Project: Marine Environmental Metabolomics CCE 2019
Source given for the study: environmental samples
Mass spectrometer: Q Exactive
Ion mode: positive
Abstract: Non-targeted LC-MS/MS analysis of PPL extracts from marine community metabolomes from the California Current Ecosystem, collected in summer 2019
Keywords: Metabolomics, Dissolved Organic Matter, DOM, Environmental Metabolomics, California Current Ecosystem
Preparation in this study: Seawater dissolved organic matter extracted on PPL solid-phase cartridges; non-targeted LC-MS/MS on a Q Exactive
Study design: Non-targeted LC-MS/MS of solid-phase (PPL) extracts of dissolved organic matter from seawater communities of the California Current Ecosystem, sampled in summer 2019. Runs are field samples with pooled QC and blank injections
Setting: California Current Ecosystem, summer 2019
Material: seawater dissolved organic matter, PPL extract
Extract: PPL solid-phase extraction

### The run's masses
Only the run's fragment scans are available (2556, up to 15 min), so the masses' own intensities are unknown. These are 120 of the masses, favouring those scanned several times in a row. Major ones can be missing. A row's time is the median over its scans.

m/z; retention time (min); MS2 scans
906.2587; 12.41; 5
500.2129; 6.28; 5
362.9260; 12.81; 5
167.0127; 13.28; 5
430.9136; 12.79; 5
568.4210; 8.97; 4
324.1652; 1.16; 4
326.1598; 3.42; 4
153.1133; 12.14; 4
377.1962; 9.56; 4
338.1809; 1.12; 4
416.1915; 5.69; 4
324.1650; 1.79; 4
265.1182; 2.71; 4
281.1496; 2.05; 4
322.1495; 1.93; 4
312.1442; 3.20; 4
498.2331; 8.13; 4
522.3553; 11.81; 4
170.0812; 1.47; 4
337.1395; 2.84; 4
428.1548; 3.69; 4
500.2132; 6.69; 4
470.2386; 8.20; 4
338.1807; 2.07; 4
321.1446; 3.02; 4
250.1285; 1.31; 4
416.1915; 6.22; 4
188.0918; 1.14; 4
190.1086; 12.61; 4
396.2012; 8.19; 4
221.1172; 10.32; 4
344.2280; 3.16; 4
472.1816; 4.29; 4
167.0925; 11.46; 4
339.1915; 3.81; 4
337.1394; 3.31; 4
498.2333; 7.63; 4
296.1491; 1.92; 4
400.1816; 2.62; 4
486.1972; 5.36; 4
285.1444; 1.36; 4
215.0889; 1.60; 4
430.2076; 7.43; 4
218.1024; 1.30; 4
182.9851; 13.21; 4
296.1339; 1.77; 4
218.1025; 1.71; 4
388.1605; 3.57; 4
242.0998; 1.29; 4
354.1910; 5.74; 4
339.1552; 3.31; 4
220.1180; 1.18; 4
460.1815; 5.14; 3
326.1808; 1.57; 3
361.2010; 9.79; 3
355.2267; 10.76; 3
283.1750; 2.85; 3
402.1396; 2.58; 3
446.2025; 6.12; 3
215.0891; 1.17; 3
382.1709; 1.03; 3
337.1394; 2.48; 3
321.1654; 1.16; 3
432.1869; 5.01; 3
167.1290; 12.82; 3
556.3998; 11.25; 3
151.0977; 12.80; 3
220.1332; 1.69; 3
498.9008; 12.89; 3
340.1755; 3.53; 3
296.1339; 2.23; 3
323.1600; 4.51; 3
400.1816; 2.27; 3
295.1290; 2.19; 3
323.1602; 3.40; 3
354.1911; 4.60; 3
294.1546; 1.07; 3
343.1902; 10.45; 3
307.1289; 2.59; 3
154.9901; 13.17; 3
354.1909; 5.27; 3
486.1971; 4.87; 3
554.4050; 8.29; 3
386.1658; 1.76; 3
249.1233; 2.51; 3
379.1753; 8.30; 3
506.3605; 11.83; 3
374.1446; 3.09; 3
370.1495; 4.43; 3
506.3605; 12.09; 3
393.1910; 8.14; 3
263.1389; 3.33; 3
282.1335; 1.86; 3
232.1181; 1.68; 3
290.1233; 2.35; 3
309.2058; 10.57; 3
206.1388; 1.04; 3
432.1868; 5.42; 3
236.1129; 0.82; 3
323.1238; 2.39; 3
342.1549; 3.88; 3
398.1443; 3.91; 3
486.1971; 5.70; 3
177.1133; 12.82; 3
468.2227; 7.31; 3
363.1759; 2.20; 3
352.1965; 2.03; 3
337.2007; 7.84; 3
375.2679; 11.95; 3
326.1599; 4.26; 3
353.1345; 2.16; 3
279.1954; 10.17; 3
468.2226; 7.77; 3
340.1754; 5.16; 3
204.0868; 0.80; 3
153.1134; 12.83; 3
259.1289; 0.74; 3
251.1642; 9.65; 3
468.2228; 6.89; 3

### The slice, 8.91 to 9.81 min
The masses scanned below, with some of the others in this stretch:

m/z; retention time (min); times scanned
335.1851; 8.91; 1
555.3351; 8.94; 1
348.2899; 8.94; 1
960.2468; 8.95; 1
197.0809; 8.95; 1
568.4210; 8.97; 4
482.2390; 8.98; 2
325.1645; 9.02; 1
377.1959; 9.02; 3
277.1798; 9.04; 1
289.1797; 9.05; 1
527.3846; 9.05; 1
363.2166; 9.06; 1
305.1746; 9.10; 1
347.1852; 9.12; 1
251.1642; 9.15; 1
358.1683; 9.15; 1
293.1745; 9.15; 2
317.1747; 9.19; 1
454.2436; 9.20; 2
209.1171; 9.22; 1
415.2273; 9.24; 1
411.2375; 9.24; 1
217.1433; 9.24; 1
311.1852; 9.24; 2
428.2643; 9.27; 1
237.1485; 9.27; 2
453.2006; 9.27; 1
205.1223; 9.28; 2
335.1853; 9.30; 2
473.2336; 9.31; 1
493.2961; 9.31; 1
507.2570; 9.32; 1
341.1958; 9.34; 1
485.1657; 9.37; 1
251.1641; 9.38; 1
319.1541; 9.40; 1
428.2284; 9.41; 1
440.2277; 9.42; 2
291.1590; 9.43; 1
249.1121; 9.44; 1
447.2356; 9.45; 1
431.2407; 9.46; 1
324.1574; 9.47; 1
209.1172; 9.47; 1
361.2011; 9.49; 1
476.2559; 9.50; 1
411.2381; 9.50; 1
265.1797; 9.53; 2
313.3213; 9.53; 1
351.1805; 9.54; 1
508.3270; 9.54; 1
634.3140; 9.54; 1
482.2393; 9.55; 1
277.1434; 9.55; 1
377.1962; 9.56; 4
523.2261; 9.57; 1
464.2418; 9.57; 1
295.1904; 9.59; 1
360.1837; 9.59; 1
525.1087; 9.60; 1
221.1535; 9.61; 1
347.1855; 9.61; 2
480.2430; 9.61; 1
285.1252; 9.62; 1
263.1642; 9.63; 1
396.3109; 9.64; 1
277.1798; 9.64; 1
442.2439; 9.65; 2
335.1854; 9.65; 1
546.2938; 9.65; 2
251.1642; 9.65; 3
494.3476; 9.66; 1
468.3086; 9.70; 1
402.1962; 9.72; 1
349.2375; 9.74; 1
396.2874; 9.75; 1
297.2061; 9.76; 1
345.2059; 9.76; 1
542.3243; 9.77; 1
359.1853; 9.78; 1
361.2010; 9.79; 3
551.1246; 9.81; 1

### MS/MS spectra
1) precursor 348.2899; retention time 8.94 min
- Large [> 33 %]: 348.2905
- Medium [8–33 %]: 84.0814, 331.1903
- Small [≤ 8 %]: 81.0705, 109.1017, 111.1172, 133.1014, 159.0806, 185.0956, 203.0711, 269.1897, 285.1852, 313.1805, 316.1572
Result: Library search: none. No confident formula. Low-mass fragments fit 133.1014 C10H13+, 111.1172 C8H15+, 109.1017 C8H13+, 84.0814 C5H10N+, 81.0705 C6H9+.

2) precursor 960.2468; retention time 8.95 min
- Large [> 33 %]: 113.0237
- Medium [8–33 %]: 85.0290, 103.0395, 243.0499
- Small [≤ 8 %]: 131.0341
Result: Tentative composition C36H50NO29+.
Peak formulas, by exact mass:
- 85.0290 = C4H5O2+
- 103.0395 = C4H7O3+
- 113.0237 = C5H5O3+
- 243.0499 = C10H11O7+

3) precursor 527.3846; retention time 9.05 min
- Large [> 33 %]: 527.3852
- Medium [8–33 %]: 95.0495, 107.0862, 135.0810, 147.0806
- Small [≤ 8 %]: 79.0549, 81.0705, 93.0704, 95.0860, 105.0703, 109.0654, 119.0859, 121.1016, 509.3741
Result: Tentative composition C32H51N2O4+. A better scan would help confirm this.
Peak formulas, by exact mass:
- 79.0549 = C6H7+
- 81.0705 = C6H9+
- 93.0704 = C7H9+
- 95.0495 = C6H7O+
- 95.0860 = C7H11+
- 105.0703 = C8H9+
- 107.0862 = C8H11+
- 109.0654 = C7H9O+
- 119.0859 = C9H11+
- 121.1016 = C9H13+
- 135.0810 = C9H11O+
- 147.0806 = C10H11O+
- 509.3741 = C32H49N2O3+ (H2O lost)
- 527.3852 = C32H51N2O4+ (precursor)

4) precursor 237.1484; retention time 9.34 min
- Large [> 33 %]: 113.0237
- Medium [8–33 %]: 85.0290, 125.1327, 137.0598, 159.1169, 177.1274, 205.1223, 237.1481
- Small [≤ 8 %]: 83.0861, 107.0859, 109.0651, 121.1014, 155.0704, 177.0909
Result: Composition C14H21O3+; not identified further.
Peak formulas, by exact mass:
- 83.0861 = C6H11+
- 85.0290 = C4H5O2+
- 107.0859 = C8H11+
- 109.0651 = C7H9O+
- 113.0237 = C5H5O3+
- 121.1014 = C9H13+
- 125.1327 = C9H17+
- 137.0598 = C8H9O2+
- 155.0704 = C8H11O3+ (C6H10 lost)
- 159.1169 = C12H15+ (C2H6O3 lost)
- 177.0909 = C11H13O2+ (C3H8O lost)
- 177.1274 = C12H17O+ (C2H4O2 lost)
- 205.1223 = C13H17O2+ (CH4O lost)
- 237.1481 = C14H21O3+ (precursor)

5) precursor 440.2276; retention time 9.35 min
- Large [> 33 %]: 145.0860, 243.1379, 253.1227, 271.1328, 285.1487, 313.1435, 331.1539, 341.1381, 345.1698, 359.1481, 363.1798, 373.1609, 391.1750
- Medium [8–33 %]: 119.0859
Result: Likely formula C22H30O8 ([M+NH4]+, ion C22H34NO8+).
Peak formulas, by exact mass:
- 119.0859 = C9H11+
- 243.1379 = C16H19O2+
- 313.1435 = C19H21O4+
- 331.1539 = C19H23O5+
- 345.1698 = C20H25O5+
- 391.1750 = C21H27O7+

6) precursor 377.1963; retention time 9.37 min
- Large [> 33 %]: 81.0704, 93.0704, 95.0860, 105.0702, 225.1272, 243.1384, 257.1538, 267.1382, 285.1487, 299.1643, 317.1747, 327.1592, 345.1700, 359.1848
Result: Likely formula C21H28O6 ([M+H]+, ion C21H29O6+). Class: Prenol lipids.
Peak formulas, by exact mass:
- 81.0704 = C6H9+
- 93.0704 = C7H9+
- 95.0860 = C7H11+
- 105.0702 = C8H9+
- 225.1272 = C16H17O+
- 243.1384 = C16H19O2+
- 257.1538 = C17H21O2+
- 267.1382 = C18H19O2+
- 285.1487 = C18H21O3+ (C3H8O3 lost)
- 299.1643 = C19H23O3+ (C2H6O3 lost)
- 317.1747 = C19H25O4+ (C2H4O2 lost)
- 327.1592 = C20H23O4+
- 345.1700 = C20H25O5+ (CH4O lost)

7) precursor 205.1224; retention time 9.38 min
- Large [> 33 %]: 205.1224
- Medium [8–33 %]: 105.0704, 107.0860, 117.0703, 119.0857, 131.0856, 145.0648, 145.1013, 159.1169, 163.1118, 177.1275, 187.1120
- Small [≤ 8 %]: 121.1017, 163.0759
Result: Composition C13H17O2+; not identified further.
Peak formulas, by exact mass:
- 105.0704 = C8H9+
- 107.0860 = C8H11+ (C5H6O2 lost)
- 117.0703 = C9H9+ (C4H8O2 lost)
- 119.0857 = C9H11+ (C4H6O2 lost)
- 121.1017 = C9H13+ (C4H4O2 lost)
- 131.0856 = C10H11+ (C3H6O2 lost)
- 145.0648 = C10H9O+ (C3H8O lost)
- 159.1169 = C12H15+ (CH2O2 lost)
- 163.0759 = C10H11O2+ (C3H6 lost)
- 163.1118 = C11H15O+ (C2H2O lost)
- 177.1275 = C12H17O+ (CO lost)
- 187.1120 = C13H15O+ (H2O lost)
- 205.1224 = C13H17O2+ (precursor)

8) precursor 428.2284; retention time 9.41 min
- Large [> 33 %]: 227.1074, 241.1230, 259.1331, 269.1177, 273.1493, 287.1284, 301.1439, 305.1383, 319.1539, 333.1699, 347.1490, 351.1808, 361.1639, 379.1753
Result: Likely formula C21H30O8 ([M+NH4]+, ion C21H34NO8+).
Peak formulas, by exact mass:
- 227.1074 = C15H15O2+
- 301.1439 = C18H21O4+
- 319.1539 = C18H23O5+
- 333.1699 = C19H25O5+
- 347.1490 = C19H23O6+
- 351.1808 = C19H27O6+ (C2H7NO2 lost)
- 379.1753 = C20H27O7+

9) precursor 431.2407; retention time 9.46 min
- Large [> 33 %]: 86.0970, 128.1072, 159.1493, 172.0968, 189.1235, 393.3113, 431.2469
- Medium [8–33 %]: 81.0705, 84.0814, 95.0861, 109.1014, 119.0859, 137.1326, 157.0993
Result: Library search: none. No confident formula. Low-mass fragments fit 159.1493 C8H19N2O+, 137.1326 C10H17+, 128.1072 C7H14NO+, 119.0859 C9H11+, 109.1014 C8H13+, 95.0861 C7H11+, 86.0970 C5H12N+, 84.0814 C5H10N+, 81.0705 C6H9+.

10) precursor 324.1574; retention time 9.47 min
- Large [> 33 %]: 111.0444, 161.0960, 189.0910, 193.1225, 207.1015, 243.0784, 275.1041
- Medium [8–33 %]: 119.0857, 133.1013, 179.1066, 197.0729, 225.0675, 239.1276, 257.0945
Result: Reads as calcium adduct ion (CaC12H27N3O3Na+).

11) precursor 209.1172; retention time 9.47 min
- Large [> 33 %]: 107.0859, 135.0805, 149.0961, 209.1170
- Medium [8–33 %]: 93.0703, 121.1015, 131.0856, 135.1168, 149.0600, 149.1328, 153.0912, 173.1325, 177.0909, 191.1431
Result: Composition C12H17O3+; not identified further.
Peak formulas, by exact mass:
- 93.0703 = C7H9+
- 107.0859 = C8H11+
- 121.1015 = C9H13+ (C3H4O3 lost)
- 131.0856 = C10H11+ (C2H6O3 lost)
- 135.0805 = C9H11O+ (C3H6O2 lost)
- 135.1168 = C10H15+ (C2H2O3 lost)
- 149.0600 = C9H9O2+ (C3H8O lost)
- 149.0961 = C10H13O+ (C2H4O2 lost)
- 153.0912 = C9H13O2+ (C3H4O lost)
- 177.0909 = C11H13O2+ (CH4O lost)
- 209.1170 = C12H17O3+ (precursor)

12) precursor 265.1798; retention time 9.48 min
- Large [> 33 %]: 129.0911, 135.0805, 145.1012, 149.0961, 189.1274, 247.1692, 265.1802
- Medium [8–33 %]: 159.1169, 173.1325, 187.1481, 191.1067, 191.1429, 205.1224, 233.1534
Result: Composition C16H25O3+; not identified further.
Peak formulas, by exact mass:
- 129.0911 = C7H13O2+
- 135.0805 = C9H11O+
- 149.0961 = C10H13O+
- 159.1169 = C12H15+
- 173.1325 = C13H17+ (C3H8O3 lost)
- 187.1481 = C14H19+ (C2H6O3 lost)
- 189.1274 = C13H17O+ (C3H8O2 lost)
- 191.1067 = C12H15O2+ (C4H10O lost)
- 191.1429 = C13H19O+ (C3H6O2 lost)
- 205.1224 = C13H17O2+ (C3H8O lost)
- 233.1534 = C15H21O2+ (CH4O lost)
- 247.1692 = C16H23O2+ (H2O lost)
- 265.1802 = C16H25O3+ (precursor)

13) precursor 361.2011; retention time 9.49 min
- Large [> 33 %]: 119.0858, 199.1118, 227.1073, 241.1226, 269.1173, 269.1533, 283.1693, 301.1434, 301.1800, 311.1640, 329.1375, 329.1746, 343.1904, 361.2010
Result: Composition C21H29O5+; not identified further.
Peak formulas, by exact mass:
- 119.0858 = C9H11+
- 199.1118 = C14H15O+
- 227.1073 = C15H15O2+
- 241.1226 = C16H17O2+
- 283.1693 = C19H23O2+ (C2H6O3 lost)
- 301.1434 = C18H21O4+ (C3H8O lost)
- 301.1800 = C19H25O3+ (C2H4O2 lost)
- 329.1746 = C20H25O4+ (CH4O lost)
- 343.1904 = C21H27O4+ (H2O lost)
- 361.2010 = C21H29O5+ (precursor)

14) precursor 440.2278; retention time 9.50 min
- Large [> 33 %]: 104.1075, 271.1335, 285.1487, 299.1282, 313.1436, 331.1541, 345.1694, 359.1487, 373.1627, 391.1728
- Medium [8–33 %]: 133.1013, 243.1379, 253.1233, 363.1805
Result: Composition C22H34NO8+; not identified further.
Peak formulas, by exact mass:
- 133.1013 = C10H13+
- 243.1379 = C16H19O2+
- 313.1436 = C19H21O4+
- 331.1541 = C19H23O5+
- 363.1805 = C20H27O6+ (C2H7NO2 lost)

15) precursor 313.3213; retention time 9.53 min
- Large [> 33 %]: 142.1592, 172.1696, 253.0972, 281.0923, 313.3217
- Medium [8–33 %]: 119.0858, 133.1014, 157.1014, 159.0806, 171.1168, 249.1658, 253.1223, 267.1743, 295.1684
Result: Likely formula C19H40N2O ([M+H]+, ion C19H41N2O+).

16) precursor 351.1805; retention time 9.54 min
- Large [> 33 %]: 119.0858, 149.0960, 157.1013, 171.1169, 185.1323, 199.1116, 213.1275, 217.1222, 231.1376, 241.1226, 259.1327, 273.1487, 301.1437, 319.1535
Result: Likely formula C19H26O6 ([M+H]+, ion C19H27O6+).
Peak formulas, by exact mass:
- 119.0858 = C9H11+
- 149.0960 = C10H13O+
- 157.1013 = C12H13+
- 171.1169 = C13H15+
- 185.1323 = C14H17+
- 199.1116 = C14H15O+
- 213.1275 = C15H17O+
- 217.1222 = C14H17O2+
- 231.1376 = C15H19O2+
- 241.1226 = C16H17O2+
- 259.1327 = C16H19O3+ (C3H8O3 lost)
- 273.1487 = C17H21O3+ (C2H6O3 lost)
- 301.1437 = C18H21O4+

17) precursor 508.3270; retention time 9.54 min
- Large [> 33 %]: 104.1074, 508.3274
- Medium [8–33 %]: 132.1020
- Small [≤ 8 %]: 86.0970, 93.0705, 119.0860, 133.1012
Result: Tentatively CCC=CCC=CCC=CCC=CCC=CCC(=O)OCC(O)COC(OCC[N+](C)(C)C)C(=O)[O-] or a related isomer (C28H45NO7, [M+H]+).
Peak formulas, by exact mass:
- 86.0970 = C5H12N+
- 104.1074 = C5H14NO+
- 132.1020 = C6H14NO2+
- 508.3274 = C28H46NO7+ (precursor)

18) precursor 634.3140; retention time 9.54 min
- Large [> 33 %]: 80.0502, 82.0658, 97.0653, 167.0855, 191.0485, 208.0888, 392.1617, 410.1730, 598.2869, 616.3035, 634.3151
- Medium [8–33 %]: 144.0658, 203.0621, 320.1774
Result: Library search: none. No confident formula. Low-mass fragments fit 144.0658 C6H10NO3+, 97.0653 C6H9O+, 82.0658 C5H8N+, 80.0502 C5H6N+.

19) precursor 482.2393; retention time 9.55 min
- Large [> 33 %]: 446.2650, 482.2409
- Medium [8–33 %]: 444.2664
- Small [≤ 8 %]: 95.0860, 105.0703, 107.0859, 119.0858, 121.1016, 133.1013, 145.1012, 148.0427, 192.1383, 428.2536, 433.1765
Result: Tentative composition C24H36NO9+. A better scan would help confirm this.

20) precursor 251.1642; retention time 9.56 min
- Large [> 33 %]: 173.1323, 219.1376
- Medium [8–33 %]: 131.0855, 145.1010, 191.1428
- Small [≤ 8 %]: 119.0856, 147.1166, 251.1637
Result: Likely formula C15H22O3 ([M+H]+, ion C15H23O3+).
Chance of each structure for C15H22O3 [M+H]+:
- C=C1C2CCC(C)(C)C1CCC(=O)C2C(=O)OC: 0.06
- 3-(2-adamantyl)-2-(methoxymethyl)prop-2-enoic acid, COCC(=CC1C2CC3CC(C2)CC1C3)C(=O)O: 0.04
- none of these: 0.90
Peak formulas, by exact mass:
- 131.0855 = C10H11+
- 173.1323 = C13H17+ (C2H6O3 lost)
- 191.1428 = C13H19O+ (C2H4O2 lost)
- 219.1376 = C14H19O2+ (CH4O lost)
- 251.1637 = C15H23O3+ (precursor)

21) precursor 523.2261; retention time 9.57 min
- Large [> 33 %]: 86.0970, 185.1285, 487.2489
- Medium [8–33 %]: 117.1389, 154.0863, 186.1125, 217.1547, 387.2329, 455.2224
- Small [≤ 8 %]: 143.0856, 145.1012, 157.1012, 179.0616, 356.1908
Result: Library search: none. No confident formula. Low-mass fragments fit 154.0863 C8H12NO2+, 143.0856 C11H11+, 117.1389 C6H17N2+, 86.0970 C5H12N+.

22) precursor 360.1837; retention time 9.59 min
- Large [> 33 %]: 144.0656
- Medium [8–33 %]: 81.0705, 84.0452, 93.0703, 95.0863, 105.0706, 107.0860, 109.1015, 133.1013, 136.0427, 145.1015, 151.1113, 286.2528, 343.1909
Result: Tentative composition C17H30NO5S+.
Peak formulas, by exact mass:
- 81.0705 = C6H9+
- 84.0452 = C4H6NO+
- 93.0703 = C7H9+
- 95.0863 = C7H11+
- 105.0706 = C8H9+
- 107.0860 = C8H11+
- 109.1015 = C8H13+
- 133.1013 = C10H13+
- 136.0427 = C4H10NO2S+
- 144.0656 = C6H10NO3+
- 151.1113 = C10H15O+

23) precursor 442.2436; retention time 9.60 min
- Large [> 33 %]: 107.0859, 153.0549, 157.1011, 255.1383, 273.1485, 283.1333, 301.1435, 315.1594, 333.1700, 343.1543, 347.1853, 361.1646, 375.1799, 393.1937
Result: Likely formula C22H32O8 ([M+NH4]+, ion C22H36NO8+).
Peak formulas, by exact mass:
- 107.0859 = C8H11+
- 153.0549 = C8H9O3+
- 157.1011 = C12H13+
- 315.1594 = C19H23O4+
- 333.1700 = C19H25O5+
- 343.1543 = C20H23O5+
- 347.1853 = C20H27O5+
- 361.1646 = C20H25O6+

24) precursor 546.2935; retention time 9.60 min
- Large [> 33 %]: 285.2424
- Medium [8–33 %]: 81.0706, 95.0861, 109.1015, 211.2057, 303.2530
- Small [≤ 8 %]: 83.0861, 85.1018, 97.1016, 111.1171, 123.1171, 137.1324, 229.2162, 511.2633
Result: Tentatively the lipid SQMG 14:0 (C23H44O11S, [M+NH4]+).
Peak formulas, by exact mass:
- 81.0706 = C6H9+
- 85.1018 = C6H13+
- 95.0861 = C7H11+
- 97.1016 = C7H13+
- 109.1015 = C8H13+
- 111.1171 = C8H15+
- 123.1171 = C9H15+
- 137.1324 = C10H17+
- 211.2057 = C14H27O+
- 229.2162 = C14H29O2+
- 285.2424 = C17H33O3+
- 303.2530 = C17H35O4+

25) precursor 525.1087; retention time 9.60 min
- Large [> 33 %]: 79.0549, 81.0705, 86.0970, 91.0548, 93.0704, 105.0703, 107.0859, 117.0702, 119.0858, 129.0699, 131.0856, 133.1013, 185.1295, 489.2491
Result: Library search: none. No confident formula. Low-mass fragments fit 133.1013 C10H13+, 131.0856 C10H11+, 129.0699 C10H9+, 119.0858 C9H11+, 117.0702 C9H9+, 107.0859 C8H11+, 105.0703 C8H9+, 93.0704 C7H9+, 91.0548 C7H7+, 86.0970 C5H12N+, 81.0705 C6H9+, 79.0549 C6H7+.

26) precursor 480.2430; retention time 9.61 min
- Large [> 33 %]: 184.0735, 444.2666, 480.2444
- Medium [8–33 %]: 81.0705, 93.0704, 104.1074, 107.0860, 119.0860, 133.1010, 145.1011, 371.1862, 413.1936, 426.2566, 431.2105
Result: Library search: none. No confident formula. Precursor loses HCl to 444.2666. Low-mass fragments fit 133.1010 C10H13+, 119.0860 C9H11+, 107.0860 C8H11+, 104.1074 C5H14NO+, 93.0704 C7H9+, 81.0705 C6H9+.

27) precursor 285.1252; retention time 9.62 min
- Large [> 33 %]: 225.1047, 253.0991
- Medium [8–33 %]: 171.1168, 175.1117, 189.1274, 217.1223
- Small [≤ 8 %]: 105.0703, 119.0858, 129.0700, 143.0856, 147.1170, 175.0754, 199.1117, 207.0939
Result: Tentative composition C15H22ClO3+.
Peak formulas, by exact mass:
- 105.0703 = C8H9+
- 119.0858 = C9H11+
- 129.0700 = C10H9+
- 143.0856 = C11H11+
- 147.1170 = C11H15+
- 171.1168 = C13H15+
- 175.1117 = C12H15O+
- 189.1274 = C13H17O+ (C2H5ClO2 lost)
- 199.1117 = C14H15O+
- 207.0939 = C13H16Cl+ (C2H6O3 lost)
- 217.1223 = C14H17O2+
- 225.1047 = C13H18ClO+ (C2H4O2 lost)
- 253.0991 = C14H18ClO2+ (CH4O lost)

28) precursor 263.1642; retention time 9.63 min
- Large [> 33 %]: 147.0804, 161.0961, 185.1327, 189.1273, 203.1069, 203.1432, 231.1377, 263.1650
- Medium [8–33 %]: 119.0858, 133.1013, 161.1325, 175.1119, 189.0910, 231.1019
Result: Composition C16H23O3+; not identified further.
Peak formulas, by exact mass:
- 119.0858 = C9H11+
- 133.1013 = C10H13+
- 147.0804 = C10H11O+
- 161.0961 = C11H13O+
- 161.1325 = C12H17+
- 175.1119 = C12H15O+ (C4H8O2 lost)
- 185.1327 = C14H17+ (C2H6O3 lost)
- 189.0910 = C12H13O2+ (C4H10O lost)
- 189.1273 = C13H17O+ (C3H6O2 lost)
- 203.1069 = C13H15O2+ (C3H8O lost)
- 203.1432 = C14H19O+ (C2H4O2 lost)
- 231.1377 = C15H19O2+ (CH4O lost)
- 263.1650 = C16H23O3+ (precursor)

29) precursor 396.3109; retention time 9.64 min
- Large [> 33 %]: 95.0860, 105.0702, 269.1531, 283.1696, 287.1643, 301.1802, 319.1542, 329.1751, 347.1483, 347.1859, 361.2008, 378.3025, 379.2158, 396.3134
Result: Composition C23H42NO4+; not identified further. Much of the strong signal is not assigned to this ion.

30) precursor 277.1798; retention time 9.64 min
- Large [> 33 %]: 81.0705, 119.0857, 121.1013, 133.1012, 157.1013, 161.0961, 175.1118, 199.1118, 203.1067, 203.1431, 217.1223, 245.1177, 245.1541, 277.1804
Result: Composition C17H25O3+; not identified further.
Peak formulas, by exact mass:
- 81.0705 = C6H9+
- 119.0857 = C9H11+
- 121.1013 = C9H13+
- 133.1012 = C10H13+
- 157.1013 = C12H13+
- 161.0961 = C11H13O+
- 175.1118 = C12H15O+
- 199.1118 = C14H15O+
- 203.1067 = C13H15O2+ (C4H10O lost)
- 203.1431 = C14H19O+ (C3H6O2 lost)
- 217.1223 = C14H17O2+ (C3H8O lost)
- 245.1541 = C16H21O2+ (CH4O lost)
- 277.1804 = C17H25O3+ (precursor)

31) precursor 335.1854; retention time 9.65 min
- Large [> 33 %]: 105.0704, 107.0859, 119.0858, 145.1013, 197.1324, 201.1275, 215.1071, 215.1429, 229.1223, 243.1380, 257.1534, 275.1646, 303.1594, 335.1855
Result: Composition C19H27O5+; not identified further.
Peak formulas, by exact mass:
- 105.0704 = C8H9+
- 107.0859 = C8H11+
- 119.0858 = C9H11+
- 197.1324 = C15H17+
- 201.1275 = C14H17O+
- 215.1071 = C14H15O2+
- 215.1429 = C15H19O+
- 229.1223 = C15H17O2+
- 243.1380 = C16H19O2+ (C3H8O3 lost)
- 257.1534 = C17H21O2+ (C2H6O3 lost)
- 275.1646 = C17H23O3+ (C2H4O2 lost)
- 303.1594 = C18H23O4+ (CH4O lost)
- 335.1855 = C19H27O5+ (precursor)

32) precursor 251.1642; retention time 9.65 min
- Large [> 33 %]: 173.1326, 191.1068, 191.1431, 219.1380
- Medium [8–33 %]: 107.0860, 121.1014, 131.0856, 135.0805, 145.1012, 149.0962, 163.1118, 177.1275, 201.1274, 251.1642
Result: Likely formula C15H22O3 ([M+H]+, ion C15H23O3+).
Peak formulas, by exact mass:
- 107.0860 = C8H11+
- 121.1014 = C9H13+
- 131.0856 = C10H11+
- 135.0805 = C9H11O+
- 149.0962 = C10H13O+
- 163.1118 = C11H15O+ (C4H8O2 lost)
- 173.1326 = C13H17+ (C2H6O3 lost)
- 177.1275 = C12H17O+ (C3H6O2 lost)
- 191.1068 = C12H15O2+ (C3H8O lost)
- 191.1431 = C13H19O+ (C2H4O2 lost)
- 201.1274 = C14H17O+
- 219.1380 = C14H19O2+ (CH4O lost)
- 251.1642 = C15H23O3+ (precursor)

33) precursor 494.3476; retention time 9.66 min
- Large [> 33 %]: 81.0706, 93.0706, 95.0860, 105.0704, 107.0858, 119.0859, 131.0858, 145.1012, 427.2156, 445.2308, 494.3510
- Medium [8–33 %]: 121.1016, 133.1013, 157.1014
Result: Composition C28H48NO6+; not identified further.
Peak formulas, by exact mass:
- 81.0706 = C6H9+
- 93.0706 = C7H9+
- 95.0860 = C7H11+
- 105.0704 = C8H9+
- 107.0858 = C8H11+
- 119.0859 = C9H11+
- 121.1016 = C9H13+
- 131.0858 = C10H11+
- 133.1013 = C10H13+
- 157.1014 = C12H13+
- 494.3510 = C28H48NO6+ (precursor)

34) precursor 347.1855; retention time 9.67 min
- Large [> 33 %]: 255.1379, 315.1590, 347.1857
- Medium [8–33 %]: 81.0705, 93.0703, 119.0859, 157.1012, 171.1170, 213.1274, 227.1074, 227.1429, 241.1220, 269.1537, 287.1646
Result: Composition C20H27O5+; not identified further.
Peak formulas, by exact mass:
- 81.0705 = C6H9+
- 93.0703 = C7H9+
- 119.0859 = C9H11+
- 157.1012 = C12H13+
- 171.1170 = C13H15+
- 213.1274 = C15H17O+
- 227.1074 = C15H15O2+
- 227.1429 = C16H19O+
- 255.1379 = C17H19O2+ (C3H8O3 lost)
- 269.1537 = C18H21O2+ (C2H6O3 lost)
- 287.1646 = C18H23O3+ (C2H4O2 lost)
- 315.1590 = C19H23O4+ (CH4O lost)
- 347.1857 = C20H27O5+ (precursor)

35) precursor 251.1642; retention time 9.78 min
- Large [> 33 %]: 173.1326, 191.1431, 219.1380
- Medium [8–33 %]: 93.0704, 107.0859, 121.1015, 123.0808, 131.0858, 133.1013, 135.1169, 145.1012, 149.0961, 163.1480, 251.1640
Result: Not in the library, but it fragments like Methyl jasmonate (CCC=CCC1C(=O)CCC1CC(=O)OC) offset by +26.0157 = +C2H2. Likely C15H22O3, observed as [M+H]+. The link is tentative.
Peak formulas, by exact mass:
- 93.0704 = C7H9+
- 107.0859 = C8H11+
- 121.1015 = C9H13+
- 123.0808 = C8H11O+
- 131.0858 = C10H11+
- 133.1013 = C10H13+
- 135.1169 = C10H15+
- 149.0961 = C10H13O+
- 173.1326 = C13H17+ (C2H6O3 lost)
- 191.1431 = C13H19O+ (C2H4O2 lost)
- 219.1380 = C14H19O2+ (CH4O lost)
- 251.1640 = C15H23O3+ (precursor)

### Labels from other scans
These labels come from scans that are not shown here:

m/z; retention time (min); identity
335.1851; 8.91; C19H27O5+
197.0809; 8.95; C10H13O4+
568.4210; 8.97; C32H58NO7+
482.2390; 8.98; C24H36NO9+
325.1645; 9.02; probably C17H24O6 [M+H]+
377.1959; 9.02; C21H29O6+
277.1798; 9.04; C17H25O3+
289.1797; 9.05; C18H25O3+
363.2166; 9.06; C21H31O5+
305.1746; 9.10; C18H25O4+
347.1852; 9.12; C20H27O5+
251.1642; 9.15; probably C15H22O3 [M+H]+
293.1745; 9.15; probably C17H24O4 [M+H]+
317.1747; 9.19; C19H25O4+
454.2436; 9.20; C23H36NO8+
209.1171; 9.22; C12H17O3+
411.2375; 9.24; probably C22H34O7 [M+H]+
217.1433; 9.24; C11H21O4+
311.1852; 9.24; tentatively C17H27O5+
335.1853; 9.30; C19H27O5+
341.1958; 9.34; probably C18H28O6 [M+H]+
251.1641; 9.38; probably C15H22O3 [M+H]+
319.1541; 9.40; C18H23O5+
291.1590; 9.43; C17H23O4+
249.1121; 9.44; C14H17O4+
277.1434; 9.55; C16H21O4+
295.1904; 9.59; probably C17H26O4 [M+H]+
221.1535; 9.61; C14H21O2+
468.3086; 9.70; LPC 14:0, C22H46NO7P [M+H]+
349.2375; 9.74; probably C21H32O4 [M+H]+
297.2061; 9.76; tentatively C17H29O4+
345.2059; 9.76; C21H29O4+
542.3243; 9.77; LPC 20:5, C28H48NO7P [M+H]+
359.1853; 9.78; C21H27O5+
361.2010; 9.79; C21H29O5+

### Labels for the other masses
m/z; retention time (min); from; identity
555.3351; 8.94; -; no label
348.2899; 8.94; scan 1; no label
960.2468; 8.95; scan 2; tentatively C36H50NO29+
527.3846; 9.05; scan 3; tentatively C32H51N2O4+
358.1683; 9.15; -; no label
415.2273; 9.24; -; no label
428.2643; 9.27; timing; probably [M+NH4]+ of the molecule that gives 411.2375 (C22H34O7)
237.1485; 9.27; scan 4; C14H21O3+
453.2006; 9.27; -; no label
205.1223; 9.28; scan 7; C13H17O2+
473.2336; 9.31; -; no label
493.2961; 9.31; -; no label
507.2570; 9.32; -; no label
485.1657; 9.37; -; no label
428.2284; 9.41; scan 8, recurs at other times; probably C21H30O8 [M+NH4]+ (perhaps background, or a peak's tail)
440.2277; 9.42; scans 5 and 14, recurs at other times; probably C22H30O8 [M+NH4]+ (perhaps background, or a peak's tail)
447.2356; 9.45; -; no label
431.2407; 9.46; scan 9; no label
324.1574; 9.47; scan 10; probably a calcium adduct ion
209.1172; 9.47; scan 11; C12H17O3+
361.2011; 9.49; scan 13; C21H29O5+
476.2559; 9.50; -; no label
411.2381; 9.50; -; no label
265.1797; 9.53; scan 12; C16H25O3+
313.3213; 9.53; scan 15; probably C19H40N2O [M+H]+
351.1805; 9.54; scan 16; probably C19H26O6 [M+H]+
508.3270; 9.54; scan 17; tentatively CCC=CCC=CCC=CCC=CCC=CCC(=O)OCC(O)COC(OCC[N+](C)(C)C)C(=O)[O-] or an isomer, C28H45NO7 [M+H]+
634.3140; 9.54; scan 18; no label
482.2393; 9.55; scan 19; tentatively C24H36NO9+
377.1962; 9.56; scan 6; probably C21H28O6 [M+H]+
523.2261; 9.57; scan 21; no label
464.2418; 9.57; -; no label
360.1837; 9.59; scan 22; tentatively C17H30NO5S+
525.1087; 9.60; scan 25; no label
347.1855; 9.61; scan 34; C20H27O5+
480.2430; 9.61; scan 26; no label
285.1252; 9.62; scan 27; tentatively C15H22ClO3+
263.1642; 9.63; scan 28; C16H23O3+
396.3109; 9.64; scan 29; probably C23H42NO4+ (the spectrum may be mixed)
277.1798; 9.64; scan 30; C17H25O3+
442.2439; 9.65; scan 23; probably C22H32O8 [M+NH4]+
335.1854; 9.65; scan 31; C19H27O5+
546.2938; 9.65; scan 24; tentatively SQMG 14:0, C23H44O11S [M+NH4]+
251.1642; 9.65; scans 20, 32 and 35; probably C15H22O3 [M+H]+
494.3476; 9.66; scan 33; C28H48NO6+
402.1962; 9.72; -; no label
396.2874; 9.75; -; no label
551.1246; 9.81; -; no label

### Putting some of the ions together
- At 9.24 min, 2 masses probably come from one molecule, C22H34O7: 411.2375 [M+H]+ and 428.2643 [M+NH4]+.